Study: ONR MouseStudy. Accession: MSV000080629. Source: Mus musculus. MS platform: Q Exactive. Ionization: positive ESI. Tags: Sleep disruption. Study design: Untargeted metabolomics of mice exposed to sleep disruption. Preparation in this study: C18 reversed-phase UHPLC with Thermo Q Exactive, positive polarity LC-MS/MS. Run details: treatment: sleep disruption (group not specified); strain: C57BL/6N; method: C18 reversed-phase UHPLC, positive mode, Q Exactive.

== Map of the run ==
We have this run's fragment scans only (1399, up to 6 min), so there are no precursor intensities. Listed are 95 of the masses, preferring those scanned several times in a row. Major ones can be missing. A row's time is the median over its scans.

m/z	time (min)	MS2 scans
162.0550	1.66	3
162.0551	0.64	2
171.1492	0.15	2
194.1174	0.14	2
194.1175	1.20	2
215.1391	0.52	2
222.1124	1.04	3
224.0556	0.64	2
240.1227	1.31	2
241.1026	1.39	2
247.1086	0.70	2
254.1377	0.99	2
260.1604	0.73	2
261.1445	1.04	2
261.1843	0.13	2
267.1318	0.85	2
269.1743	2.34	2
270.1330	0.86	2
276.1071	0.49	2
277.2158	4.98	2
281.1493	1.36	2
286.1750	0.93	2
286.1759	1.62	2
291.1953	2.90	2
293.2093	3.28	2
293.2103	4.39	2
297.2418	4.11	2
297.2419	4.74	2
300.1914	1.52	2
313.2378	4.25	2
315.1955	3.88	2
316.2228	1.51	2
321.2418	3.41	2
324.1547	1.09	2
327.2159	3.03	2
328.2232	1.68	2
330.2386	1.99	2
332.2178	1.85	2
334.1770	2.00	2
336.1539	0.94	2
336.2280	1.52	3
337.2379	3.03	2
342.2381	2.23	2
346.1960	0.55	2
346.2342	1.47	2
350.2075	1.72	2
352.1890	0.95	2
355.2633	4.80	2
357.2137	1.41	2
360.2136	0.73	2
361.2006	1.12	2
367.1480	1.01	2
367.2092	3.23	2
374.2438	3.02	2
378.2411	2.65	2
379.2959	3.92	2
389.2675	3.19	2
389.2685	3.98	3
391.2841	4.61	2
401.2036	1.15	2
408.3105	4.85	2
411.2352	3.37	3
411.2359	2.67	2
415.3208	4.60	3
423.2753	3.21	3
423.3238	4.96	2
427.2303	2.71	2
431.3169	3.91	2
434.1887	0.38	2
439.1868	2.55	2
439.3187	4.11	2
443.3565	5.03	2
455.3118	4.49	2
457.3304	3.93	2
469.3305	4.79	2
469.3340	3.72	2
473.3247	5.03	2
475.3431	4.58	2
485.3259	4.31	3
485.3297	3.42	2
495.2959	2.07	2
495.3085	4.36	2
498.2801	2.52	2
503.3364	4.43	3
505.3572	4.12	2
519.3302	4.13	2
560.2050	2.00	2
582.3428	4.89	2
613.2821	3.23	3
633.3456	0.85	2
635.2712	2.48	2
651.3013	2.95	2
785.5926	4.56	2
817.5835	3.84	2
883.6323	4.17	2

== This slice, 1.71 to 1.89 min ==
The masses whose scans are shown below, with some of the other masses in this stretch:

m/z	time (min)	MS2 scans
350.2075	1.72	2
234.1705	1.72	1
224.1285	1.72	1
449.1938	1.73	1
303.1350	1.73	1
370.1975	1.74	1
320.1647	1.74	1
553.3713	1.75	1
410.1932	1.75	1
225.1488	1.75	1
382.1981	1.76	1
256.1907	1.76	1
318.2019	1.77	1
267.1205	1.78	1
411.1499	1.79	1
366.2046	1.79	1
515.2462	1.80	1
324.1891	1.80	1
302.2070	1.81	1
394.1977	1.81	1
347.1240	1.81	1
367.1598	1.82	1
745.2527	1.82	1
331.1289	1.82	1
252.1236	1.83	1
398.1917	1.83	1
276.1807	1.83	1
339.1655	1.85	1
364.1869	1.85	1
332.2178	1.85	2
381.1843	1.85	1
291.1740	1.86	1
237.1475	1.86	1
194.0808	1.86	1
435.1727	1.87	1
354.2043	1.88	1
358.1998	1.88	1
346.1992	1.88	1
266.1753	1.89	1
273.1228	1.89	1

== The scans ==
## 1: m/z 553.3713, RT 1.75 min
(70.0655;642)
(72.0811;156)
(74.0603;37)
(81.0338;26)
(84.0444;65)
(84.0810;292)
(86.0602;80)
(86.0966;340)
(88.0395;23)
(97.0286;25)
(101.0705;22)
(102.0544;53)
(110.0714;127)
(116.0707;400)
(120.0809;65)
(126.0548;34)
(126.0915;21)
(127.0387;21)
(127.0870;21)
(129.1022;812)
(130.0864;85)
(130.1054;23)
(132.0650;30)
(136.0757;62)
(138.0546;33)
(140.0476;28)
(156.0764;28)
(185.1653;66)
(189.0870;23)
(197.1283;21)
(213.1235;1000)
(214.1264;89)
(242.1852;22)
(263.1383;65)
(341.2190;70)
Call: Low-mass fragments fit 136.0757 C8H10NO+, 130.0864 C6H12NO2+, 129.1022 C6H13N2O+, 120.0809 C8H10N+, 116.0707 C5H10NO2+, 102.0544 C4H8NO2+, 86.0966 C5H12N+, 86.0602 C4H8NO+, 84.0810 C5H10N+, 84.0444 C4H6NO+, 72.0811 C4H10N+, 70.0655 C4H8N+. Often a marker: 86.0966 (leucine or isoleucine immonium), 84.0810 (lysine or pipecolate immonium), 70.0655 (proline immonium); isomers are possible. Candidate ion formulas, none certain: C27H49N6O6+ 0.11. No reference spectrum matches.

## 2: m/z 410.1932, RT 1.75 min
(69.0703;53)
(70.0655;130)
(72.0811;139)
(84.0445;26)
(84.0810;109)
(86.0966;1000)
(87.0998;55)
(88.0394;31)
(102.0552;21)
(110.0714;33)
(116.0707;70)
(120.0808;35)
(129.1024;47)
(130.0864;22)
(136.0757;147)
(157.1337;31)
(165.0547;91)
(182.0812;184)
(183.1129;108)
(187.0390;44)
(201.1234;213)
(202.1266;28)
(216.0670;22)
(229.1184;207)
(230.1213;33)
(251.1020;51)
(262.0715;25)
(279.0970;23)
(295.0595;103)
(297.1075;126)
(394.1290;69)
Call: Tentatively Ile-Asp-Tyr, CCC(C)C(N)C(=O)NC(CC(=O)O)C(=O)NC(Cc1ccc(O)cc1)C(=O)O or a related isomer (C19H27N3O7, [M+H]+). (p = 0.52). Class: Polypeptides.
Ranked candidates for C19H27N3O7 [M+H]+:
Ile-Asp-Tyr, CCC(C)C(N)C(=O)NC(CC(=O)O)C(=O)NC(Cc1ccc(O)cc1)C(=O)O, p=0.37
Leu-Asp-Tyr, CC(C)CC(N)C(=O)NC(CC(=O)O)C(=O)NC(Cc1ccc(O)cc1)C(=O)O, p=0.08
other, p=0.55
Peaks:
297.1075: C13H17N2O6+
251.1020: C12H15N2O4+
229.1184: C10H17N2O4+
201.1234: C9H17N2O3+
187.0390: C11H7O3+
183.1129: C9H15N2O2+
182.0812: C9H12NO3+
165.0547: C9H9O3+
136.0757: C8H10NO+
129.1024: C6H13N2O+
116.0707: C5H10NO2+
86.0966: C5H12N+
84.0810: C5H10N+
72.0811: C4H10N+
70.0655: C4H8N+
69.0703: C5H9+

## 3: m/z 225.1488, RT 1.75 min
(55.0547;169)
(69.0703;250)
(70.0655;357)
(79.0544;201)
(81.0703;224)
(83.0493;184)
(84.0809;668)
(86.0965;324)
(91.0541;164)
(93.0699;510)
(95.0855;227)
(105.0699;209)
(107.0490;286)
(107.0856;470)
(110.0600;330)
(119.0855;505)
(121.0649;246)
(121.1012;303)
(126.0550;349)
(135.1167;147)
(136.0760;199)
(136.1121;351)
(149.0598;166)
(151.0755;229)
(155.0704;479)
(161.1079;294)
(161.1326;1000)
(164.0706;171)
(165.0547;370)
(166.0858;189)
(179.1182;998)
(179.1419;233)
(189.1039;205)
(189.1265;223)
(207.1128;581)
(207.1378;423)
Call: Mass differences fit H2O to 207.1378, CH2O2 + H2O to 161.1326. Low-mass fragments fit 161.1326 C12H17+, 155.0704 C8H11O3+, 135.1167 C10H15+, 121.0649 C8H9O+, 119.0855 C9H11+, 107.0856 C8H11+, 105.0699 C8H9+, 95.0855 C7H11+, 93.0699 C7H9+, 91.0541 C7H7+, 86.0965 C5H12N+, 83.0493 C5H7O+, 81.0703 C6H9+, 79.0544 C6H7+, 69.0703 C5H9+, 55.0547 C4H7+. Often a marker: 91.0541 (benzyl or tropylium), 86.0965 (leucine or isoleucine immonium); isomers are possible. Formula: undetermined. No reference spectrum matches.

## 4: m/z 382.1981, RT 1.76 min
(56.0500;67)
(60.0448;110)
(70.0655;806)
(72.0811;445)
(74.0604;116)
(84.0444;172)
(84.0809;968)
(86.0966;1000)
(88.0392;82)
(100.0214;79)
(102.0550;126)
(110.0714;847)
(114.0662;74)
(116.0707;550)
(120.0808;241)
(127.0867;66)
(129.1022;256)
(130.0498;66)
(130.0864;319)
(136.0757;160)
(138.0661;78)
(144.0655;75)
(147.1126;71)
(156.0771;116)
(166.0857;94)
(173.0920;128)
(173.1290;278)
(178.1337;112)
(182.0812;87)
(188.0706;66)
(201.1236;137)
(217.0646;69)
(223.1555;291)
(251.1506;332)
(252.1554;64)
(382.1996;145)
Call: Tentatively Ile-Ser-Tyr, CCC(C)C(N)C(=O)NC(CO)C(=O)NC(Cc1ccc(O)cc1)C(=O)O or a related isomer (C18H27N3O6, [M+H]+). (p = 0.51). Class: Polypeptides.
Ranked candidates for C18H27N3O6 [M+H]+:
Ile-Ser-Tyr, CCC(C)C(N)C(=O)NC(CO)C(=O)NC(Cc1ccc(O)cc1)C(=O)O, p=0.14
Leu-Ser-Tyr, CC(C)CC(N)C(=O)NC(CO)C(=O)NC(Cc1ccc(O)cc1)C(=O)O, p=0.04
other, p=0.82
Peaks:
382.1996: C18H28N3O6+ precursor
251.1506: C14H21NO3+•
201.1236: C9H17N2O3+
188.0706: C11H10NO2+
182.0812: C9H12NO3+
178.1337: C10H16N3+
173.1290: C8H17N2O2+
173.0920: C7H13N2O3+
166.0857: C9H12NO2+
156.0771: C6H10N3O2+
147.1126: C6H15N2O2+
144.0655: C6H10NO3+
138.0661: C6H8N3O+
136.0757: C8H10NO+
130.0864: C6H12NO2+
130.0498: C5H8NO3+
129.1022: C6H13N2O+
127.0867: C6H11N2O+
120.0808: C8H10N+
116.0707: C5H10NO2+
114.0662: C4H8N3O+
110.0714: C5H8N3+
102.0550: C4H8NO2+
88.0392: C3H6NO2+
86.0966: C5H12N+
84.0809: C5H10N+
84.0444: C4H6NO+
74.0604: C3H8NO+
72.0811: C4H10N+
70.0655: C4H8N+
60.0448: C2H6NO+
56.0500: C3H6N+

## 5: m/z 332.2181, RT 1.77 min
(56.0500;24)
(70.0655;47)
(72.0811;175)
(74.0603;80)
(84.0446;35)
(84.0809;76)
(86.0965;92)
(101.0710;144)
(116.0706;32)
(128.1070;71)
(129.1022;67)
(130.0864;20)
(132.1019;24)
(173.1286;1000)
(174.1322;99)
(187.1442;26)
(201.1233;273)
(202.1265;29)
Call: Ion C15H30N3O5+, likely [M+H]+ of C15H29N3O5; structure open. (p = 0.96).
Ranked candidates for C15H29N3O5 [M+H]+:
Thr-Val-Leu, CC(C)CC(NC(=O)C(NC(=O)C(N)C(C)O)C(C)C)C(=O)O, p=0.20
Thr-Val-Ile, CCC(C)C(NC(=O)C(NC(=O)C(N)C(C)O)C(C)C)C(=O)O, p=0.14
other, p=0.66
Peaks:
201.1233: C9H17N2O3+
173.1286: C8H17N2O2+
129.1022: C6H13N2O+
128.1070: C7H14NO+
101.0710: C4H9N2O+
86.0965: C5H12N+
84.0809: C5H10N+
74.0603: C3H8NO+
72.0811: C4H10N+
70.0655: C4H8N+

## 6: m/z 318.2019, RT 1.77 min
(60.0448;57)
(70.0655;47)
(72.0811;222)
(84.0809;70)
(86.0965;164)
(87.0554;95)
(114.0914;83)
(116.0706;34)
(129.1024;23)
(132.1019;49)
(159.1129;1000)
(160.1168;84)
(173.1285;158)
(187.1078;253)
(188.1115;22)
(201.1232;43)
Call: Ion C14H28N3O5+, likely [M+H]+ of C14H27N3O5; structure open. (p = 0.98). Class: Carboxylic acids and derivatives.
Ranked candidates for C14H27N3O5 [M+H]+:
Ser-Val-Ile, CCC(C)C(NC(=O)C(NC(=O)C(N)CO)C(C)C)C(=O)O, p=0.20
Ser-Val-Leu, CC(C)CC(NC(=O)C(NC(=O)C(N)CO)C(C)C)C(=O)O, p=0.15
Ser-Leu-Val, CC(C)CC(NC(=O)C(N)CO)C(=O)NC(C(=O)O)C(C)C, p=0.07
other, p=0.58
Peaks:
201.1232: C9H17N2O3+
187.1078: C8H15N2O3+
173.1285: C8H17N2O2+
159.1129: C7H15N2O2+
132.1019: C6H14NO2+
114.0914: C6H12NO+
87.0554: C3H7N2O+
86.0965: C5H12N+
84.0809: C5H10N+
72.0811: C4H10N+
70.0655: C4H8N+
60.0448: C2H6NO+

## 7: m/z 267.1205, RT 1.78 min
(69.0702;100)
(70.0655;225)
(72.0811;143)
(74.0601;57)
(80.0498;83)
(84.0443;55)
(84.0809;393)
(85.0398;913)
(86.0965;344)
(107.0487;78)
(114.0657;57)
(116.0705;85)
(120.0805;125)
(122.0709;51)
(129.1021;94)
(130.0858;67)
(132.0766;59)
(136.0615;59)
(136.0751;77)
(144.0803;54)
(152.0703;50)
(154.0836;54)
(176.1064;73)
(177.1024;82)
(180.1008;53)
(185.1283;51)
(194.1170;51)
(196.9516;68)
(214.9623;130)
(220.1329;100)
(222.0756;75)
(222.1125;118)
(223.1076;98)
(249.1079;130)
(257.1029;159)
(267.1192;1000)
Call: Low-mass fragments fit 144.0803 C10H10N+, 122.0709 C6H8N3+, 120.0805 C8H10N+, 116.0705 C5H10NO2+, 114.0657 C4H8N3O+, 86.0965 C5H12N+, 85.0398 C3H5N2O+, 84.0809 C5H10N+, 84.0443 C4H6NO+, 80.0498 C5H6N+, 74.0601 C3H8NO+, 72.0811 C4H10N+, 70.0655 C4H8N+, 69.0702 C5H9+. Often a marker: 86.0965 (leucine or isoleucine immonium), 84.0809 (lysine or pipecolate immonium), 70.0655 (proline immonium); isomers are possible. Formula: undetermined. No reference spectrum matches.

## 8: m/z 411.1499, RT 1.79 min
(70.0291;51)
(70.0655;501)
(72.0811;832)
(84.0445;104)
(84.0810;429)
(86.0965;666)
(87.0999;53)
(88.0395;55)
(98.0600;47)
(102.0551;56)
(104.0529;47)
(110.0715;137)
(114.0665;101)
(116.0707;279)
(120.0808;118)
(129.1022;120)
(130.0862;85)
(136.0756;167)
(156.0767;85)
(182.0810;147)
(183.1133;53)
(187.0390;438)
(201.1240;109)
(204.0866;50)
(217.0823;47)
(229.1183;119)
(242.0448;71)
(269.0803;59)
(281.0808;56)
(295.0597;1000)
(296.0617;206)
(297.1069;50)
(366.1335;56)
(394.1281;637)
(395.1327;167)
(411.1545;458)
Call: Low-mass fragments fit 156.0767 C6H10N3O2+, 136.0756 C8H10NO+, 130.0862 C6H12NO2+, 129.1022 C6H13N2O+, 120.0808 C8H10N+, 116.0707 C5H10NO2+, 102.0551 C4H8NO2+, 88.0395 C3H6NO2+, 86.0965 C5H12N+, 84.0810 C5H10N+, 84.0445 C4H6NO+, 72.0811 C4H10N+, 70.0655 C4H8N+, 70.0291 C3H4NO+. Often a marker: 136.0756 (tyrosine immonium), 86.0965 (leucine or isoleucine immonium), 84.0810 (lysine or pipecolate immonium); isomers are possible. Candidate ion formulas, none certain: C17H23N4O8+ 0.14. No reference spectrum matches.

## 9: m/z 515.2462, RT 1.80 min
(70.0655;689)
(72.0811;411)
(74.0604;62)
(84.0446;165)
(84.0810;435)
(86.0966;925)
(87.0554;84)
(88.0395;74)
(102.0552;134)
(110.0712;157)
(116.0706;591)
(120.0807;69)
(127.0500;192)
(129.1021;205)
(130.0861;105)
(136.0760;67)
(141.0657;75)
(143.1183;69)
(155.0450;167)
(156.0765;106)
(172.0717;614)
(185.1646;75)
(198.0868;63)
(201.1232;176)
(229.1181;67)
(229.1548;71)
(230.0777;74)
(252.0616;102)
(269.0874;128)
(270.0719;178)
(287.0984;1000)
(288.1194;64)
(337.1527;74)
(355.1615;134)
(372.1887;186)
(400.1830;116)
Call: Ion C21H35N6O9+, likely [M+H]+ of C21H34N6O9; structure open. (p = 0.96).
Peaks:
400.1830: C16H26N5O7+
372.1887: C15H26N5O6+
355.1615: C15H23N4O6+
288.1194: C11H18N3O6+
287.0984: C10H15N4O6+
270.0719: C10H12N3O6+
252.0616: C10H10N3O5+
230.0777: C8H12N3O5+
229.1548: C11H21N2O3+
229.1181: C10H17N2O4+
201.1232: C9H17N2O3+
198.0868: C8H12N3O3+
185.1646: C10H21N2O+
172.0717: C6H10N3O3+
156.0765: C6H10N3O2+
155.0450: C6H7N2O3+
143.1183: C7H15N2O+
141.0657: C6H9N2O2+
136.0760: C8H10NO+
130.0861: C6H12NO2+
129.1021: C6H13N2O+
127.0500: C5H7N2O2+
120.0807: C8H10N+
116.0706: C5H10NO2+
110.0712: C5H8N3+
102.0552: C4H8NO2+
88.0395: C3H6NO2+
87.0554: C3H7N2O+
86.0966: C5H12N+
84.0810: C5H10N+
84.0446: C4H6NO+
74.0604: C3H8NO+
72.0811: C4H10N+
70.0655: C4H8N+

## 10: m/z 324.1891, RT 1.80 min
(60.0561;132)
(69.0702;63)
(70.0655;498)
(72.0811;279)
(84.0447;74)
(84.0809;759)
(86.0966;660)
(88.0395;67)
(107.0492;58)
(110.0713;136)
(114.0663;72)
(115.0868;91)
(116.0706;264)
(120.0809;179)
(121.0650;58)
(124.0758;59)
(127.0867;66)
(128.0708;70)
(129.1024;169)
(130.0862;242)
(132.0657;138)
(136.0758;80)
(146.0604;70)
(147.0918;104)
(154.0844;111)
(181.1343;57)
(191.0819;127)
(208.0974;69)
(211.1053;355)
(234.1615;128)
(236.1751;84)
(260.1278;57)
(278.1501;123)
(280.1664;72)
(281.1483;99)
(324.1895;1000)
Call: Ion C14H27N3NaO4+, likely [M+Na]+ of C14H27N3O4; structure open. This ion alone may not settle the call. (p = 0.88).
Peaks:
324.1895: C14H27N3NaO4+ precursor
281.1483: C12H22N2NaO4+ (loss of C2H5N)
236.1751: C13H22N3O+
211.1053: C8H16N2NaO3+
208.0974: C11H14NO3+
181.1343: C10H17N2O+
154.0844: C6H13NNaO2+
147.0918: C9H11N2+
146.0604: C9H8NO+
136.0758: C8H10NO+
132.0657: C5H10NO3+
130.0862: C6H12NO2+
129.1024: C6H13N2O+
128.0708: C6H10NO2+
127.0867: C6H11N2O+
124.0758: C7H10NO+
121.0650: C8H9O+
120.0809: C8H10N+
116.0706: C5H10NO2+
115.0868: C5H11N2O+
114.0663: C4H8N3O+
110.0713: C5H8N3+
107.0492: C7H7O+
88.0395: C3H6NO2+
86.0966: C5H12N+
84.0809: C5H10N+
84.0447: C4H6NO+
72.0811: C4H10N+
70.0655: C4H8N+
69.0702: C5H9+

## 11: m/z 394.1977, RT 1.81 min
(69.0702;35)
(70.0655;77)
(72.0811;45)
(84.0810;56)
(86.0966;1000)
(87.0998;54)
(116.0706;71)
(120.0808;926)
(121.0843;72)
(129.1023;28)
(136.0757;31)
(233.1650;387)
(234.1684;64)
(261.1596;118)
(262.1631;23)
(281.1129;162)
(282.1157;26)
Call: Tentatively Ile-Phe-Asp, CCC(C)C(N)C(=O)NC(Cc1ccccc1)C(=O)NC(CC(=O)O)C(=O)O or a related isomer (C19H27N3O6, [M+H]+). (p = 0.52). Class: Carboxylic acids and derivatives.
Peaks:
281.1129: C13H17N2O5+
261.1596: C15H21N2O2+
233.1650: C14H21N2O+
120.0808: C8H10N+
116.0706: C5H10NO2+
86.0966: C5H12N+
84.0810: C5H10N+
72.0811: C4H10N+
70.0655: C4H8N+

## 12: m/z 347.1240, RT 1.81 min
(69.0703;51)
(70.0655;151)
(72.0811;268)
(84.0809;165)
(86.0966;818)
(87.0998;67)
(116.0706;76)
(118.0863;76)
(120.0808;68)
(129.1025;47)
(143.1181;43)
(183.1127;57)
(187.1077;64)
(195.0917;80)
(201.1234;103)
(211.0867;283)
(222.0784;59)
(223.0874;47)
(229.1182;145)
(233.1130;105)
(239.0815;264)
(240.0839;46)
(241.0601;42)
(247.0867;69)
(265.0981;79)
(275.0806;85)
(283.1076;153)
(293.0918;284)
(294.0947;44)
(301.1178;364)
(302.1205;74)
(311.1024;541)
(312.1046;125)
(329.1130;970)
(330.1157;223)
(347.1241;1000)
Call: Best ion formula, uncertain: C17H19N2O6+. (p = 0.69).
Ranked candidates for C17H18N2O6 [M+H]+:
O=C(O)c1cc2c([nH]c3ccccc32)c(C(O)CC(O)C(O)CO)n1 (in silico), p=0.11
other, p=0.89
Peaks:
347.1241: C17H19N2O6+ precursor
329.1130: C17H17N2O5+ (loss of H2O)
311.1024: C17H15N2O4+ (loss of 2 H2O)
301.1178: C16H17N2O4+ (loss of CH2O2)
293.0918: C17H13N2O3+ (loss of 3 H2O)
283.1076: C16H15N2O3+ (loss of CH2O2 + H2O)
275.0806: C17H11N2O2+
265.0981: C16H13N2O2+
247.0867: C16H11N2O+
241.0601: C13H9N2O3+
239.0815: C14H11N2O2+
223.0874: C14H11N2O+
211.0867: C13H11N2O+
195.0917: C13H11N2+
183.1127: C9H15N2O2+
129.1025: C6H13N2O+
120.0808: C8H10N+
118.0863: C5H12NO2+
116.0706: C5H10NO2+
86.0966: C5H12N+
84.0809: C5H10N+
72.0811: C4H10N+
70.0655: C4H8N+
69.0703: C5H9+

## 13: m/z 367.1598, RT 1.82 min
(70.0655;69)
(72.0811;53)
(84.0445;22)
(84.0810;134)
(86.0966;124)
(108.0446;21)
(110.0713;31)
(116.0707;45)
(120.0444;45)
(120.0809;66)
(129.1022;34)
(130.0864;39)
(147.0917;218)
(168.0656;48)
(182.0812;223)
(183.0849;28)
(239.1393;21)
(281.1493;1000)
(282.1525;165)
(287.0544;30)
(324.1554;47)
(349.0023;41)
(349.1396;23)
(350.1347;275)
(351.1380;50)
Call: Best ion formula, uncertain: C16H23N4O6+. This scan alone may not settle the call. (p = 0.76).
Peaks:
350.1347: C16H20N3O6+ (loss of NH3)
324.1554: C15H22N3O5+ (loss of HNCO)
281.1493: C14H21N2O4+ (loss of C2H2N2O2)
182.0812: C9H12NO3+
168.0656: C8H10NO3+
147.0917: C9H11N2+
120.0809: C8H10N+
120.0444: C7H6NO+
116.0707: C5H10NO2+
86.0966: C5H12N+
84.0810: C5H10N+
72.0811: C4H10N+
70.0655: C4H8N+

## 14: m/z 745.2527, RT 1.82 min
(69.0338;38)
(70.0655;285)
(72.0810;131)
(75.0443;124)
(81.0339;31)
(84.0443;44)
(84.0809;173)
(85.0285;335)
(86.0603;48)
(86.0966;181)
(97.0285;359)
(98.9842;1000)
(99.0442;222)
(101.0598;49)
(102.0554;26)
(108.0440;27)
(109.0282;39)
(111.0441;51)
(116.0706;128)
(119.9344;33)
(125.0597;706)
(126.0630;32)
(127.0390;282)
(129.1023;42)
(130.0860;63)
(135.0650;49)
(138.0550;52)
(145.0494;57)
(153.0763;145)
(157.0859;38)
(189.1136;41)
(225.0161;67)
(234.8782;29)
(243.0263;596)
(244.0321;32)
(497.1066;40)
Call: Low-mass fragments fit 138.0550 C7H8NO2+, 127.0390 C6H7O3+, 125.0597 C7H9O2+, 116.0706 C5H10NO2+, 111.0441 C6H7O2+, 99.0442 C5H7O2+, 97.0285 C5H5O2+, 86.0966 C5H12N+, 85.0285 C4H5O2+, 84.0809 C5H10N+, 75.0443 C3H7O2+, 72.0810 C4H10N+, 70.0655 C4H8N+. Often a marker: 86.0966 (leucine or isoleucine immonium), 84.0809 (lysine or pipecolate immonium), 70.0655 (proline immonium); isomers are possible. Candidate ion formulas, none certain: C27H46N4O18P+ 0.40. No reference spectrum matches.

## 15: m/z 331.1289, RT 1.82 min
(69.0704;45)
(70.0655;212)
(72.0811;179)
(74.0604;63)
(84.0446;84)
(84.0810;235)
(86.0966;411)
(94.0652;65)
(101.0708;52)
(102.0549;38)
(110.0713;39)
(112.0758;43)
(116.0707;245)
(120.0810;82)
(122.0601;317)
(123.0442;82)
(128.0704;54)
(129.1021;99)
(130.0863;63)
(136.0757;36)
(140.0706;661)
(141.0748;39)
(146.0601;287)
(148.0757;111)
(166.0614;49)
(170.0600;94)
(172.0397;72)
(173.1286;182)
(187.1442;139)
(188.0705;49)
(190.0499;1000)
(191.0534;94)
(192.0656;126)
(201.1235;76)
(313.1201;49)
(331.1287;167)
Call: Best ion formula, uncertain: C17H19N2O5+. (p = 0.50).
Peaks:
331.1287: C17H19N2O5+ precursor
192.0656: C10H10NO3+
190.0499: C10H8NO3+
188.0705: C11H10NO2+
172.0397: C10H6NO2+
170.0600: C11H8NO+
148.0757: C9H10NO+
146.0601: C9H8NO+
140.0706: C7H10NO2+
130.0863: C6H12NO2+
129.1021: C6H13N2O+
128.0704: C6H10NO2+
123.0442: C7H7O2+
122.0601: C7H8NO+
120.0810: C8H10N+
116.0707: C5H10NO2+
112.0758: C6H10NO+
101.0708: C4H9N2O+
94.0652: C6H8N+
86.0966: C5H12N+
84.0810: C5H10N+
84.0446: C4H6NO+
74.0604: C3H8NO+
72.0811: C4H10N+
70.0655: C4H8N+
69.0704: C5H9+

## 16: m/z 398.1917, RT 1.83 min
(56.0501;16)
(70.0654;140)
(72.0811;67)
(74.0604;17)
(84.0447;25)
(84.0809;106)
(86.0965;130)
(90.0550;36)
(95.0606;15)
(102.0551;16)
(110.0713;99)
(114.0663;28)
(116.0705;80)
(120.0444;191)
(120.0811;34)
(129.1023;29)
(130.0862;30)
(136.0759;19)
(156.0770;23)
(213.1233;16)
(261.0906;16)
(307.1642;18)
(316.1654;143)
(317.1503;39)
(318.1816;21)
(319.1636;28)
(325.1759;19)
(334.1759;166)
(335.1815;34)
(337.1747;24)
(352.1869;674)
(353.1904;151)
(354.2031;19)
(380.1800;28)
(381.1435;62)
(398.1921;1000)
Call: Best ion formula, uncertain: C18H28N3O7+. (p = 0.70).
Peaks:
398.1921: C18H28N3O7+ precursor
380.1800: C18H26N3O6+ (loss of H2O)
352.1869: C17H26N3O5+ (loss of CH2O2)
334.1759: C17H24N3O4+ (loss of CH2O2 + H2O)
319.1636: C17H23N2O4+ (loss of CH5NO3)
317.1503: C17H21N2O4+
316.1654: C17H22N3O3+
130.0862: C6H12NO2+
129.1023: C6H13N2O+
120.0811: C8H10N+
120.0444: C7H6NO+
116.0705: C5H10NO2+
114.0663: C4H8N3O+
110.0713: C5H8N3+
90.0550: C3H8NO2+
86.0965: C5H12N+
84.0809: C5H10N+
72.0811: C4H10N+
70.0654: C4H8N+

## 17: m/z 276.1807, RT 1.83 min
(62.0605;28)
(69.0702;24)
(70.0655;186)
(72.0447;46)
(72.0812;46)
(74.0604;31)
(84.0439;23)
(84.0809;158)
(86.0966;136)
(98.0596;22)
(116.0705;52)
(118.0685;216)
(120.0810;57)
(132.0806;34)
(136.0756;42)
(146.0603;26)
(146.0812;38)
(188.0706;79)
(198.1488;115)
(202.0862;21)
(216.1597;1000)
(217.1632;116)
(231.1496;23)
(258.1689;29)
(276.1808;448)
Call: Ion C13H26NO5+, likely [M+H]+ of C13H25NO5; structure open. (p = 0.84).
Peaks:
276.1808: C13H26NO5+ precursor
216.1597: C11H22NO3+ (loss of C2H4O2)
198.1488: C11H20NO2+ (loss of C2H6O3)
136.0756: C8H10NO+
120.0810: C8H10N+
116.0705: C5H10NO2+
86.0966: C5H12N+
84.0809: C5H10N+
72.0812: C4H10N+
72.0447: C3H6NO+
70.0655: C4H8N+

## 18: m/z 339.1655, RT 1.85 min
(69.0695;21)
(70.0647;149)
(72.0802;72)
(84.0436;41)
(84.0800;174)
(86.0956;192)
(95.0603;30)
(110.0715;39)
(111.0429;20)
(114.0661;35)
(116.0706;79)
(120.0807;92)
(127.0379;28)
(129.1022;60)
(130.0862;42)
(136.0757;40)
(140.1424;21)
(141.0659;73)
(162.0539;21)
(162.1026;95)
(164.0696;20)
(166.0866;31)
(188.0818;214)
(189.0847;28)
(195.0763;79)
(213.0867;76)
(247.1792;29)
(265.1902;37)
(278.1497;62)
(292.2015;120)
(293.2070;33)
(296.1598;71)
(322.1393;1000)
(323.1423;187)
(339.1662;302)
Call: Ion C15H23N4O5+; neutral C15H22N4O5, RDBE 7; structure open.
Peaks:
339.1662: C15H23N4O5+ precursor
322.1393: C15H20N3O5+ (loss of NH3)
296.1598: C14H22N3O4+ (loss of HNCO)
278.1497: C14H20N3O3+ (loss of CH3NO2)
213.0867: C9H13N2O4+
195.0763: C9H11N2O3+
188.0818: C10H10N3O+
162.1026: C9H12N3+
141.0659: C6H9N2O2+
136.0757: C8H10NO+
130.0862: C6H12NO2+
129.1022: C6H13N2O+
120.0807: C8H10N+
116.0706: C5H10NO2+
86.0956: C5H12N+
84.0800: C5H10N+
84.0436: C4H6NO+
72.0802: C4H10N+
70.0647: C4H8N+

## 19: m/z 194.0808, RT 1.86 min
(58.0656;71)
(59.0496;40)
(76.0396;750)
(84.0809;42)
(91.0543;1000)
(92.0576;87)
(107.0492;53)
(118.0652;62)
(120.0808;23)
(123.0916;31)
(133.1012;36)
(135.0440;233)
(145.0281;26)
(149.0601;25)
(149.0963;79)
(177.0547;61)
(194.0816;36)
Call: [M+H]+ of C10H11NO3, probably Phenylacetylglycine, O=C(O)CNC(=O)Cc1ccccc1. (p = 0.90). Class: Carboxylic acids and derivatives.
Ranked candidates for C10H11NO3 [M+H]+:
Phenylacetylglycine, O=C(O)CNC(=O)Cc1ccccc1, p=0.90
other, p=0.10
Peaks:
194.0816: C10H12NO3+ precursor
177.0547: C10H9O3+ (loss of NH3)
135.0440: C8H7O2+ (loss of C2H5NO)
118.0652: C8H8N+ (loss of C2H4O3)
107.0492: C7H7O+ (loss of C3H5NO2)
91.0543: C7H7+ benzyl/tropylium
76.0396: C2H6NO2+
58.0656: C3H8N+

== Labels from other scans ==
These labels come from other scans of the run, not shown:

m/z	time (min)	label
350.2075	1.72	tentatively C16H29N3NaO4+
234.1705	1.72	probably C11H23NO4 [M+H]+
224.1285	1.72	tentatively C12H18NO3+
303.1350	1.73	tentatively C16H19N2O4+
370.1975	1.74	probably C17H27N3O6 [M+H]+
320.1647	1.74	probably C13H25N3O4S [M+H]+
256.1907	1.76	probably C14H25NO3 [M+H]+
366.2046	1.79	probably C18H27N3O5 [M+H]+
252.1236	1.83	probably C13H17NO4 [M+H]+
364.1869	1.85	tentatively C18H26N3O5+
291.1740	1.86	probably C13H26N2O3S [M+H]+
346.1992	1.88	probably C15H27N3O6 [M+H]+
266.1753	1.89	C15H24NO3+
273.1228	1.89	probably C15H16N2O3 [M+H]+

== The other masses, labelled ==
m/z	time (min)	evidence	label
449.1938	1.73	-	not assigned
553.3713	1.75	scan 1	not assigned
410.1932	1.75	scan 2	tentatively Ile-Asp-Tyr or an isomer, C19H27N3O7 [M+H]+
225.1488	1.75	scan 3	not assigned
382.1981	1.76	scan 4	tentatively Ile-Ser-Tyr or an isomer, C18H27N3O6 [M+H]+
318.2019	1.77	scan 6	probably C14H27N3O5 [M+H]+
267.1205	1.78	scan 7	not assigned
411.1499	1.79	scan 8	not assigned
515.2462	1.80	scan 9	probably C21H34N6O9 [M+H]+
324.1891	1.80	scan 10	probably C14H27N3O4 [M+Na]+
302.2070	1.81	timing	probably [M+H]+ of the molecule that gives 324.1891 (C14H27N3O4)
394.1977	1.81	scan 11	tentatively Ile-Phe-Asp or an isomer, C19H27N3O6 [M+H]+
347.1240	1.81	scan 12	tentatively C17H19N2O6+
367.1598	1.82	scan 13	tentatively C16H23N4O6+
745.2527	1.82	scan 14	not assigned
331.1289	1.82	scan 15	tentatively C17H19N2O5+
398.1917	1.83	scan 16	tentatively C18H28N3O7+
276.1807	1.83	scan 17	probably C13H25NO5 [M+H]+
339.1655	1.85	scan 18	C15H23N4O5+
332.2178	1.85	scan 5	probably C15H29N3O5 [M+H]+
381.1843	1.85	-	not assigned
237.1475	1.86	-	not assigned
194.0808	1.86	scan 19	likely Phenylacetylglycine, C10H11NO3 [M+H]+
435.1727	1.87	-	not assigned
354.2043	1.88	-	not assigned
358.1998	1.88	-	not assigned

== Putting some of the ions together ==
- At 1.80 min, 2 masses probably come from one molecule, C14H27N3O4: 324.1891 [M+Na]+ and 302.2070 [M+H]+.